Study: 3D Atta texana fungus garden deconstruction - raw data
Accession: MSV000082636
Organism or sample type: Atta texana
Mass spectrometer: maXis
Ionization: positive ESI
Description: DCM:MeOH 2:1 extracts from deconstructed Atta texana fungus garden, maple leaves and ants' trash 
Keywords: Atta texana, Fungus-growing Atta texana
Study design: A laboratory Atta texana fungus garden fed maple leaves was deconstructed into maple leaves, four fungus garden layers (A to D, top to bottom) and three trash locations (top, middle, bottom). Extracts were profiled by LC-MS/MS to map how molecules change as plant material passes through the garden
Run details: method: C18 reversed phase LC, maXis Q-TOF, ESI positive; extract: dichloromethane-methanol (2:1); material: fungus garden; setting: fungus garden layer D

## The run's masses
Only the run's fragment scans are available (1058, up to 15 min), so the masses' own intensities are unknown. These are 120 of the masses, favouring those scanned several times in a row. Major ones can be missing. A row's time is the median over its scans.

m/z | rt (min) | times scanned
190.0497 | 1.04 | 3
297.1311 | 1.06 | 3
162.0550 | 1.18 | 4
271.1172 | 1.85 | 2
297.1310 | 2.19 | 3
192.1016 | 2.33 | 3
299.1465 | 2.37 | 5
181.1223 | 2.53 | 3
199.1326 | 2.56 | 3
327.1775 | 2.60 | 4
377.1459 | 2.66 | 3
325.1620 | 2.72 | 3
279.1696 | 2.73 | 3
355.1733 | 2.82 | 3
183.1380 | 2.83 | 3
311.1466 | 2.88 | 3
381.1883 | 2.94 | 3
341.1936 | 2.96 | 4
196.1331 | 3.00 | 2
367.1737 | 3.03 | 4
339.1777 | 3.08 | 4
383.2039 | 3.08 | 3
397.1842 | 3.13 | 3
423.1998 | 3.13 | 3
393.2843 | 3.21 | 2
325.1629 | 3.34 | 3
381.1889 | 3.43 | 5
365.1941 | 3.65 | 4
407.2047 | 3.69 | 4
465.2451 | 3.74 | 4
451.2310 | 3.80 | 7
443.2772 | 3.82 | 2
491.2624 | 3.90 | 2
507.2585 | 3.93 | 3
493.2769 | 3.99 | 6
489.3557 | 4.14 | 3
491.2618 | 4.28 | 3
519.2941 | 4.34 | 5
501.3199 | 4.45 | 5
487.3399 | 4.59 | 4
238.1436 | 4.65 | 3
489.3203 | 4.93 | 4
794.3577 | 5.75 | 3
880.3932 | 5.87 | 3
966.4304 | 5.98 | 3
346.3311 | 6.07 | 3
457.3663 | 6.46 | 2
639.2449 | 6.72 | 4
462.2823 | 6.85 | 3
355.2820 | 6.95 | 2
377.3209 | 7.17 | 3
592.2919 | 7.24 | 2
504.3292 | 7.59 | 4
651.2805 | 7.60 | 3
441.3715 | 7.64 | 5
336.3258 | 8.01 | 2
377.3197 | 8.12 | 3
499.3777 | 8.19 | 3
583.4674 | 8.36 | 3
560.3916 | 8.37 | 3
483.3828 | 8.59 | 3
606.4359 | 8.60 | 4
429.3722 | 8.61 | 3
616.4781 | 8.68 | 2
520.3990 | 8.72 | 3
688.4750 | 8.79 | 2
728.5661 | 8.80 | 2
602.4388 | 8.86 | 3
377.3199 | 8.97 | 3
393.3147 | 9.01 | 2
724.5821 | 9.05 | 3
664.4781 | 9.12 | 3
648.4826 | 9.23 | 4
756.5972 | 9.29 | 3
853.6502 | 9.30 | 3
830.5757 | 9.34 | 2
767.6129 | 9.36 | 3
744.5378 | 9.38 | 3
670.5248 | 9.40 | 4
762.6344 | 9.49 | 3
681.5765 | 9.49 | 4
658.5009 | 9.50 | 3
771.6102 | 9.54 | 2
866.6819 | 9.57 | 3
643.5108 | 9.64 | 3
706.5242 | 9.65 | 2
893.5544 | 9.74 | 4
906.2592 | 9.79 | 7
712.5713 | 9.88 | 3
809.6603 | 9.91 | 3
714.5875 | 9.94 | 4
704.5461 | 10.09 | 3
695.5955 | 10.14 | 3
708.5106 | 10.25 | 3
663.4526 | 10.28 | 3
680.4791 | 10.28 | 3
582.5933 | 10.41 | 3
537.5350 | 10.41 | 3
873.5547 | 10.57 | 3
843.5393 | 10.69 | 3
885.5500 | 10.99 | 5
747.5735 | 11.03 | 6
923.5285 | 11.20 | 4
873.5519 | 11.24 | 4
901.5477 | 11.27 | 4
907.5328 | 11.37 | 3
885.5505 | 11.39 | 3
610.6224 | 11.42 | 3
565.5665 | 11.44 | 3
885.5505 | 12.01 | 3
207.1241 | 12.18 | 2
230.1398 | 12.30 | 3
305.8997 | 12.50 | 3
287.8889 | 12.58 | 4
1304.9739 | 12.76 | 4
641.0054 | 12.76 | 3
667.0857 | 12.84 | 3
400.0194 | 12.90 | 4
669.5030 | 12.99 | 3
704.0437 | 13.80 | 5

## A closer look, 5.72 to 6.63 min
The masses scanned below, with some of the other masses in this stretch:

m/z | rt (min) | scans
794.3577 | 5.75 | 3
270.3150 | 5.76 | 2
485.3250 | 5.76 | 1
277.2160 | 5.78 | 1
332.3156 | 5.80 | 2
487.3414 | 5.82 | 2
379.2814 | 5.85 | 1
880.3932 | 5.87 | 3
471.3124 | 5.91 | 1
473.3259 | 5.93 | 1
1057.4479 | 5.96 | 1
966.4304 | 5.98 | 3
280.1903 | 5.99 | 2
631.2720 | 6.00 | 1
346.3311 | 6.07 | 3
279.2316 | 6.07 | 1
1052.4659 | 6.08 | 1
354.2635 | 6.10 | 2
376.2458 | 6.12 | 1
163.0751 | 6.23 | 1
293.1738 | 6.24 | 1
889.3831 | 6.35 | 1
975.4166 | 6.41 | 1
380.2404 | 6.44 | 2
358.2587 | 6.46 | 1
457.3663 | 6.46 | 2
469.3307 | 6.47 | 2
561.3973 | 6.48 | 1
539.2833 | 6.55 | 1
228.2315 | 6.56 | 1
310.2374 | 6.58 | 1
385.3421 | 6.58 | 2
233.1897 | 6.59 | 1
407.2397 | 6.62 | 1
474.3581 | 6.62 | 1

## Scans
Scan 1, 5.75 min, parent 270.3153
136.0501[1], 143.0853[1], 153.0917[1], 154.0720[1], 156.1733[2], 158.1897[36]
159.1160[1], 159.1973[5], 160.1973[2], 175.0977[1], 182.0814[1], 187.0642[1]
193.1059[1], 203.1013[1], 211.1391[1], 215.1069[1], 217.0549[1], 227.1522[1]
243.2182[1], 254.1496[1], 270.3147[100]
Composition C18H40N+; not identified further. Estimated probability 0.95. Class: Organonitrogen compounds. A better scan would help confirm this.
Assigned peaks:
158.1897 = C10H24N+ loss of C8H16
270.3147 = precursor

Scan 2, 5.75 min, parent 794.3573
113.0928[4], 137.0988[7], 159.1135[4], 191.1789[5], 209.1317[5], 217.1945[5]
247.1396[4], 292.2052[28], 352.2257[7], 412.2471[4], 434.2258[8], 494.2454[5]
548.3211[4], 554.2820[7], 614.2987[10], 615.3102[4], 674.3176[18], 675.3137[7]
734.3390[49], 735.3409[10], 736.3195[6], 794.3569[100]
Ion formula probably C39H56NO16+. Estimated probability 0.60.
Assigned peaks:
191.1789 = C14H23+
209.1317 = C16H17+
217.1945 = C16H25+
292.2052 = C21H26N+
352.2257 = C23H30NO2+
412.2471 = C25H34NO4+
434.2258 = C31H30O2+•
494.2454 = C18H40NO14+
548.3211 = C30H46NO8+
554.2820 = C24H44NO13+
614.2987 = C26H48NO15+ loss of C13H8O
674.3176 = C35H48NO12+ loss of C4H8O4
734.3390 = C37H52NO14+ loss of C2H4O2
736.3195 = C36H50NO15+ loss of C3H6O
794.3569 = precursor

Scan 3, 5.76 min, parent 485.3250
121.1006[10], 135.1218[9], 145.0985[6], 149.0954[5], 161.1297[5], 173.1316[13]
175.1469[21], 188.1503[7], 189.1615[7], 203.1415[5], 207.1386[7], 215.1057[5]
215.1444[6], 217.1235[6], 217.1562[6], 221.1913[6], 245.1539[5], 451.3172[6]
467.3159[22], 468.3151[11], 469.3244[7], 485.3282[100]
Composition C30H45O5+; not identified further.

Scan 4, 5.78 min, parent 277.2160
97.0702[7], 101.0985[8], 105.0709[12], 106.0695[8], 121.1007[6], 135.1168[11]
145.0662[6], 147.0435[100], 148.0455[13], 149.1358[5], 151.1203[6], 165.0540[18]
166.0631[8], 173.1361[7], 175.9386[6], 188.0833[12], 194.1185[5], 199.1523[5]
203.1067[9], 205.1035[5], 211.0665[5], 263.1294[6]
Ion formula probably C18H29O2+.

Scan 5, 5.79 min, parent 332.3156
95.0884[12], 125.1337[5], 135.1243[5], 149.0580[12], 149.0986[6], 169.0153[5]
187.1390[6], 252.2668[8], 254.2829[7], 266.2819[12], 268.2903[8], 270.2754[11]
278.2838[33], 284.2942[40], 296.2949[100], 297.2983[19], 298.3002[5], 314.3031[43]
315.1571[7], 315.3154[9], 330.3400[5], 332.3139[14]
Likely formula C19H41NO3 ([M+H]+, ion C19H42NO3+). A better scan would help confirm this. Estimated probability 0.74.
Assigned peaks:
254.2829 = C17H36N+ loss of C2H6O3
278.2838 = C19H36N+ loss of 3 H2O
284.2942 = C18H38NO+ loss of CH4O2
296.2949 = C19H38NO+ loss of 2 H2O
332.3139 = precursor

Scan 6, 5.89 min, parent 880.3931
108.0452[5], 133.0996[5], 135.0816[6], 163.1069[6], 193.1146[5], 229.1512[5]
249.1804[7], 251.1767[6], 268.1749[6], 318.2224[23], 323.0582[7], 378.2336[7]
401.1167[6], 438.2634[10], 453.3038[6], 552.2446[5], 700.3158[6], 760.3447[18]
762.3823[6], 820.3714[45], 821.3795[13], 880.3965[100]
Neutral losses: C2H4O2 to 820.3714. Fragments with one fitting formula: 163.1069 C6H15N2O3+.

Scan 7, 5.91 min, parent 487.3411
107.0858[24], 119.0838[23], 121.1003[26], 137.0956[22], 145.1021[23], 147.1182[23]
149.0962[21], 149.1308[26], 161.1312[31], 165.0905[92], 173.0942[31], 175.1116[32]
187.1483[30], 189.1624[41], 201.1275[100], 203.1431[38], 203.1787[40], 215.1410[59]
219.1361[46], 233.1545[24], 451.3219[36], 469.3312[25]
Likely formula C30H46O5 ([M+H]+, ion C30H47O5+). Estimated probability 0.96. Class: Prenol lipids.
Assigned peaks:
107.0858 = C8H11+
121.1003 = C9H13+
137.0956 = C9H13O+
149.0962 = C10H13O+
165.0905 = C10H13O2+
175.1116 = C12H15O+
187.1483 = C14H19+
201.1275 = C14H17O+
203.1431 = C14H19O+
203.1787 = C15H23+
233.1545 = C15H21O2+
451.3219 = C30H43O3+ loss of 2 H2O
469.3312 = C30H45O4+ loss of H2O

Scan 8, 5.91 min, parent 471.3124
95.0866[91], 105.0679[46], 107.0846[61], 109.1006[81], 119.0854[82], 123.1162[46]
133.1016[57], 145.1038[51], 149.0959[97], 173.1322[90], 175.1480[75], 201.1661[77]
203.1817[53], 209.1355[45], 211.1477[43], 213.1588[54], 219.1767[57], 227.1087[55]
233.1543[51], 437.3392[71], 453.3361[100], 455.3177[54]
Ion formula probably C29H43O5+. A better scan would help confirm this.

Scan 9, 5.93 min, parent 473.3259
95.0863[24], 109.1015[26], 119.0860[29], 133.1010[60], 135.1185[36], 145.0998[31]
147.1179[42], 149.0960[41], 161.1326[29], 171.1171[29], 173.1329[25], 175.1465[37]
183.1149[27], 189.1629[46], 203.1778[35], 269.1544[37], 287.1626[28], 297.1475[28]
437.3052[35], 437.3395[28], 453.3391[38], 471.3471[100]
Composition C29H45O5+; not identified further. A better scan would help confirm this. Estimated probability 0.97.
Assigned peaks:
95.0863 = C7H11+
109.1015 = C8H13+
119.0860 = C9H11+
133.1010 = C10H13+
149.0960 = C10H13O+
161.1326 = C12H17+
171.1171 = C13H15+
173.1329 = C13H17+
189.1629 = C14H21+
269.1544 = C18H21O2+
287.1626 = C18H23O3+ loss of C11H22O2
437.3052 = C29H41O3+ loss of 2 H2O

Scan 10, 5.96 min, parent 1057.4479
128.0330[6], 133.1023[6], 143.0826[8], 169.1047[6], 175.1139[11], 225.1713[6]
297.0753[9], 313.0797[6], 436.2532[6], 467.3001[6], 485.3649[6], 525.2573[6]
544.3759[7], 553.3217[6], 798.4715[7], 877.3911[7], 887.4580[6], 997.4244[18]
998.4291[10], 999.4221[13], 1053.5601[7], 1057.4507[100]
Ion formula probably C48H74NaO24+. A better scan would help confirm this.

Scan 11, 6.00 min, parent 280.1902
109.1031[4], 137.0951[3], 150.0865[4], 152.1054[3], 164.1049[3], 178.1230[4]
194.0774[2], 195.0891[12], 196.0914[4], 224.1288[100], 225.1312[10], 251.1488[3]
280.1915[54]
Likely formula C16H25NO3 ([M+H]+, ion C16H26NO3+). A better scan would help confirm this. Estimated probability 0.91.
Candidates for C16H25NO3 [M+H]+, with the chance of each:
Axomadol, COc1cccc(C2(O)CC(O)CCC2CN(C)C)c1: 38%
something else: 62%
Assigned peaks:
195.0891 = C10H13NO3+•
224.1288 = C12H18NO3+ loss of C4H8
280.1915 = precursor

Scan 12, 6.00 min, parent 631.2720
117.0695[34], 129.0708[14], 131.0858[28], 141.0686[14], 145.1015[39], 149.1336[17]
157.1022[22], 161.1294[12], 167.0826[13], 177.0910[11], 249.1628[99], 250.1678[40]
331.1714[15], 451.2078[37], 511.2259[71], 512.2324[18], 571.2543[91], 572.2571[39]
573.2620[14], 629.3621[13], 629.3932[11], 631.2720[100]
Ion formula probably C31H44NaO12+. Estimated probability 0.87.
Assigned peaks:
117.0695 = C9H9+
129.0708 = C10H9+
131.0858 = C10H11+
145.1015 = C11H13+
177.0910 = C11H13O2+
249.1628 = C19H21+
331.1714 = C14H28NaO7+
451.2078 = C25H32NaO6+ loss of C6H12O6
571.2543 = C31H39O10+
631.2720 = precursor

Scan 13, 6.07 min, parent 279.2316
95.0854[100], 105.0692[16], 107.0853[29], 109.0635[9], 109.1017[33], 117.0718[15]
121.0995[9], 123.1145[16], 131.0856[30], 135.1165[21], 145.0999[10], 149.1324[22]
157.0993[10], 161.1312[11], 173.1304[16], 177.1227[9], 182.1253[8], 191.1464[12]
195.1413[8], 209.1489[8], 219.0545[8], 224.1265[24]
Composition C18H31O2+; not identified further. A better scan would help confirm this. Estimated probability 0.97.
Assigned peaks:
95.0854 = C7H11+ loss of C11H20O2
105.0692 = C8H9+ loss of C10H22O2
107.0853 = C8H11+ loss of C10H20O2
109.1017 = C8H13+ loss of C10H18O2
131.0856 = C10H11+
135.1165 = C10H15+ loss of C8H16O2
149.1324 = C11H17+ loss of C7H14O2

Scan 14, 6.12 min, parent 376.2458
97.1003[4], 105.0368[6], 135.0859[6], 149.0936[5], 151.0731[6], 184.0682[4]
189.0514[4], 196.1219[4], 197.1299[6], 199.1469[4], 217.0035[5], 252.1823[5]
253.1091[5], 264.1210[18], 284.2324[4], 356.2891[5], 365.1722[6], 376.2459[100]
Composition C20H35NNaO4+; not identified further. Another ion of the same compound would help confirm this. Estimated probability 0.98.
Assigned peaks:
97.1003 = C7H13+
149.0936 = C8H14NaO+
151.0731 = C7H12NaO2+
189.0514 = C9H10NaO3+ loss of C11H25NO
199.1469 = C15H19+
264.1210 = C12H19NNaO4+ loss of C8H16
376.2459 = precursor

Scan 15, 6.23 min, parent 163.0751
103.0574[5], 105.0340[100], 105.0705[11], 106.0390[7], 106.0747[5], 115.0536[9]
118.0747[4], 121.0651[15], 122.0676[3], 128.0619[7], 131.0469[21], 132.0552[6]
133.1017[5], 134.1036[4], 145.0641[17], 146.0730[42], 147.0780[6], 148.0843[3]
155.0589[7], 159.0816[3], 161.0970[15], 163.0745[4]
Likely Benzoylacetone, CC(=O)CC(=O)c1ccccc1 (C10H10O2, [M+H]+). Estimated probability 0.75.
Candidates for C10H10O2 [M+H]+, with the chance of each:
Benzoylacetone, CC(=O)CC(=O)c1ccccc1: 75%
something else: 25%
Assigned peaks:
105.0340 = C7H5O+ benzoyl
105.0705 = C8H9+ loss of C2H2O2
115.0536 = C9H7+ loss of CH4O2
121.0651 = C8H9O+ loss of C2H2O
145.0641 = C10H9O+ loss of H2O
146.0730 = C10H10O+•
163.0745 = precursor

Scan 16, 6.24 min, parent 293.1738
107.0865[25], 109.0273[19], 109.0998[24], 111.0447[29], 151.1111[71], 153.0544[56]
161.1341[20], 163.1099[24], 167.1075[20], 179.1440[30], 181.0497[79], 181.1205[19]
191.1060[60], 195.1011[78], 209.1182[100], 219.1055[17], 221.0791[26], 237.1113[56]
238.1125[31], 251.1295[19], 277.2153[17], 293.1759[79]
Composition C17H25O4+; not identified further. A better scan would help confirm this.

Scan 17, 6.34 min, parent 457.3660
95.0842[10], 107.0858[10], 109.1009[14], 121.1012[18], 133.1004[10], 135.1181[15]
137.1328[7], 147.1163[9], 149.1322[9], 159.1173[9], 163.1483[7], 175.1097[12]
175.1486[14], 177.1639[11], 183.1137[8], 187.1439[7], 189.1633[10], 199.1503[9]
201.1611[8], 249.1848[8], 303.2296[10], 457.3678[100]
Composition C30H49O3+; not identified further. Estimated probability 1.00.
Assigned peaks:
107.0858 = C8H11+
109.1009 = C8H13+
121.1012 = C9H13+
133.1004 = C10H13+
137.1328 = C10H17+
147.1163 = C11H15+
149.1322 = C11H17+
159.1173 = C12H15+
163.1483 = C12H19+
175.1486 = C13H19+
177.1639 = C13H21+
189.1633 = C14H21+
249.1848 = C16H25O2+
457.3678 = precursor

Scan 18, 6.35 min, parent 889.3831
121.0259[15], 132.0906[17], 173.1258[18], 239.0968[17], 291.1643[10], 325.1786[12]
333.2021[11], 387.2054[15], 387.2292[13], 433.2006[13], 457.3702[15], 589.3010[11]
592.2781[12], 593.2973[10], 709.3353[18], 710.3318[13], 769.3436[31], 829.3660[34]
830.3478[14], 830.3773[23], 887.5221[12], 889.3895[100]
Not annotated.

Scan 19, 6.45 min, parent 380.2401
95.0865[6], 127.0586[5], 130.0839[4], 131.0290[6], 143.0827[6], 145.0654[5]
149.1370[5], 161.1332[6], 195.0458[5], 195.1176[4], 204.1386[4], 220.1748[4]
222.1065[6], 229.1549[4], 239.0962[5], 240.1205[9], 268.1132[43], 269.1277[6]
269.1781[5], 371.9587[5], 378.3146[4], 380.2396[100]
Ion formula probably C19H35NNaO5+. A better scan would help confirm this.

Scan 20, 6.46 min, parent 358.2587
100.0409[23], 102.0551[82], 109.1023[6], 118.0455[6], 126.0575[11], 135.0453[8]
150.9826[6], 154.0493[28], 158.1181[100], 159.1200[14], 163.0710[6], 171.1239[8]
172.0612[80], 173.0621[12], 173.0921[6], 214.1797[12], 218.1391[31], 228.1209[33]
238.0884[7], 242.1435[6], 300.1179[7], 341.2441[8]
Ion formula probably C19H36NO5+. A better scan would help confirm this. Estimated probability 0.90.
Assigned peaks:
102.0551 = C4H8NO2+
154.0493 = C7H8NO3+
158.1181 = C8H16NO2+
172.0612 = C7H10NO4+ loss of C12H26O
214.1797 = C12H24NO2+ loss of C7H12O3
218.1391 = C10H20NO4+ loss of C9H16O

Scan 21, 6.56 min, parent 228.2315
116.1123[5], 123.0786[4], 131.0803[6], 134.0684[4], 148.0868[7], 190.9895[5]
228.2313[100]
Composition C14H30NO+; not identified further. A better scan would help confirm this.

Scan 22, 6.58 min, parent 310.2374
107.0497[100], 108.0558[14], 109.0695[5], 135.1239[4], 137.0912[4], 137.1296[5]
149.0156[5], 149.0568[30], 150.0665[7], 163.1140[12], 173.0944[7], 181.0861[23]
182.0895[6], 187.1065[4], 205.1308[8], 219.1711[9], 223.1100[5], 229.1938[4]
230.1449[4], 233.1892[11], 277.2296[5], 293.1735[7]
Composition C18H32NO3+; not identified further. Estimated probability 0.98.
Assigned peaks:
107.0497 = C7H7O+
181.0861 = C10H13O3+ loss of C8H19N
229.1938 = C17H25+
233.1892 = C16H25O+ loss of C2H7NO2

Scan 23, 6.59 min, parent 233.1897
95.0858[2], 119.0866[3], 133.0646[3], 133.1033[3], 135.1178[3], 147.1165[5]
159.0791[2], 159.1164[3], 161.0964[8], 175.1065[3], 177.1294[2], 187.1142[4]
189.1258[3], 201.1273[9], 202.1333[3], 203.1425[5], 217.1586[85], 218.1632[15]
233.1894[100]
Likely formula C16H24O ([M+H]+, ion C16H25O+). A better scan would help confirm this. Estimated probability 0.80.
Assigned peaks:
147.1165 = C11H15+ loss of C5H10O
161.0964 = C11H13O+ loss of C5H12
203.1425 = C14H19O+ loss of C2H6
217.1586 = C15H21O+ loss of CH4
233.1894 = precursor

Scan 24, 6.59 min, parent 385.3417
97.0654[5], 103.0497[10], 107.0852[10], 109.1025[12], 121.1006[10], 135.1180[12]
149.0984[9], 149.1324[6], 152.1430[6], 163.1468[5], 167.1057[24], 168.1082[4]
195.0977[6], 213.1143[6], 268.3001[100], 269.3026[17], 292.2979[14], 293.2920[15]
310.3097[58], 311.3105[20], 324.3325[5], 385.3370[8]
Ion formula probably C22H45N2O3+. A better scan would help confirm this. Estimated probability 0.79.
Assigned peaks:
97.0654 = C6H9O+
103.0497 = C3H7N2O2+
107.0852 = C8H11+
121.1006 = C9H13+
149.1324 = C11H17+
152.1430 = C10H18N+
167.1057 = C10H15O2+
268.3001 = C18H38N+ loss of C4H7NO3
310.3097 = C20H40NO+ loss of C2H5NO2

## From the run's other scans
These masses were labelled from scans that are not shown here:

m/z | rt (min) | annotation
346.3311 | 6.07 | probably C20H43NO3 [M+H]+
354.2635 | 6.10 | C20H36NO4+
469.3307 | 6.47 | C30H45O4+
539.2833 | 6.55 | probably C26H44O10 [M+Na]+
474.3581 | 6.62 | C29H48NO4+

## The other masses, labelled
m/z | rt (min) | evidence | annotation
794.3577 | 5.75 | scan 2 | tentatively C39H56NO16+
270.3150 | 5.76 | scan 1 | probably C18H40N+
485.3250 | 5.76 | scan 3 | probably C30H45O5+
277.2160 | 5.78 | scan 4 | tentatively C18H29O2+
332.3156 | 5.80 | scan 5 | probably C19H41NO3 [M+H]+
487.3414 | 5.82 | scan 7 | probably C30H46O5 [M+H]+
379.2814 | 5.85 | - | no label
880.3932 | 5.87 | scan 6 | no label
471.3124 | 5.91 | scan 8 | tentatively C29H43O5+
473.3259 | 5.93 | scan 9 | probably C29H45O5+
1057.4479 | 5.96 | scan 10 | tentatively C48H74NaO24+
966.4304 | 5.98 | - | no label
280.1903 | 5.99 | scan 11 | probably C16H25NO3 [M+H]+
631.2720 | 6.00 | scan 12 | tentatively C31H44NaO12+
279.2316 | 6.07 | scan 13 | probably C18H31O2+
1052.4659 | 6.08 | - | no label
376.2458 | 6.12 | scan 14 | probably C20H35NNaO4+
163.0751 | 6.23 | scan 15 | likely Benzoylacetone, C10H10O2 [M+H]+
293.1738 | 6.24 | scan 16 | probably C17H25O4+
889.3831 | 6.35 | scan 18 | no label
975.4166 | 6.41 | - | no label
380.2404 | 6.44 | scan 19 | tentatively C19H35NNaO5+
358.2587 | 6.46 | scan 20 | tentatively C19H36NO5+
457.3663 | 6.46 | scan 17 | C30H49O3+
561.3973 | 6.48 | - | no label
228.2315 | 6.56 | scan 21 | probably C14H30NO+
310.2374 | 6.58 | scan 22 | C18H32NO3+
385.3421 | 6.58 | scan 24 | tentatively C22H45N2O3+
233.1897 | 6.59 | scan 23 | probably C16H24O [M+H]+
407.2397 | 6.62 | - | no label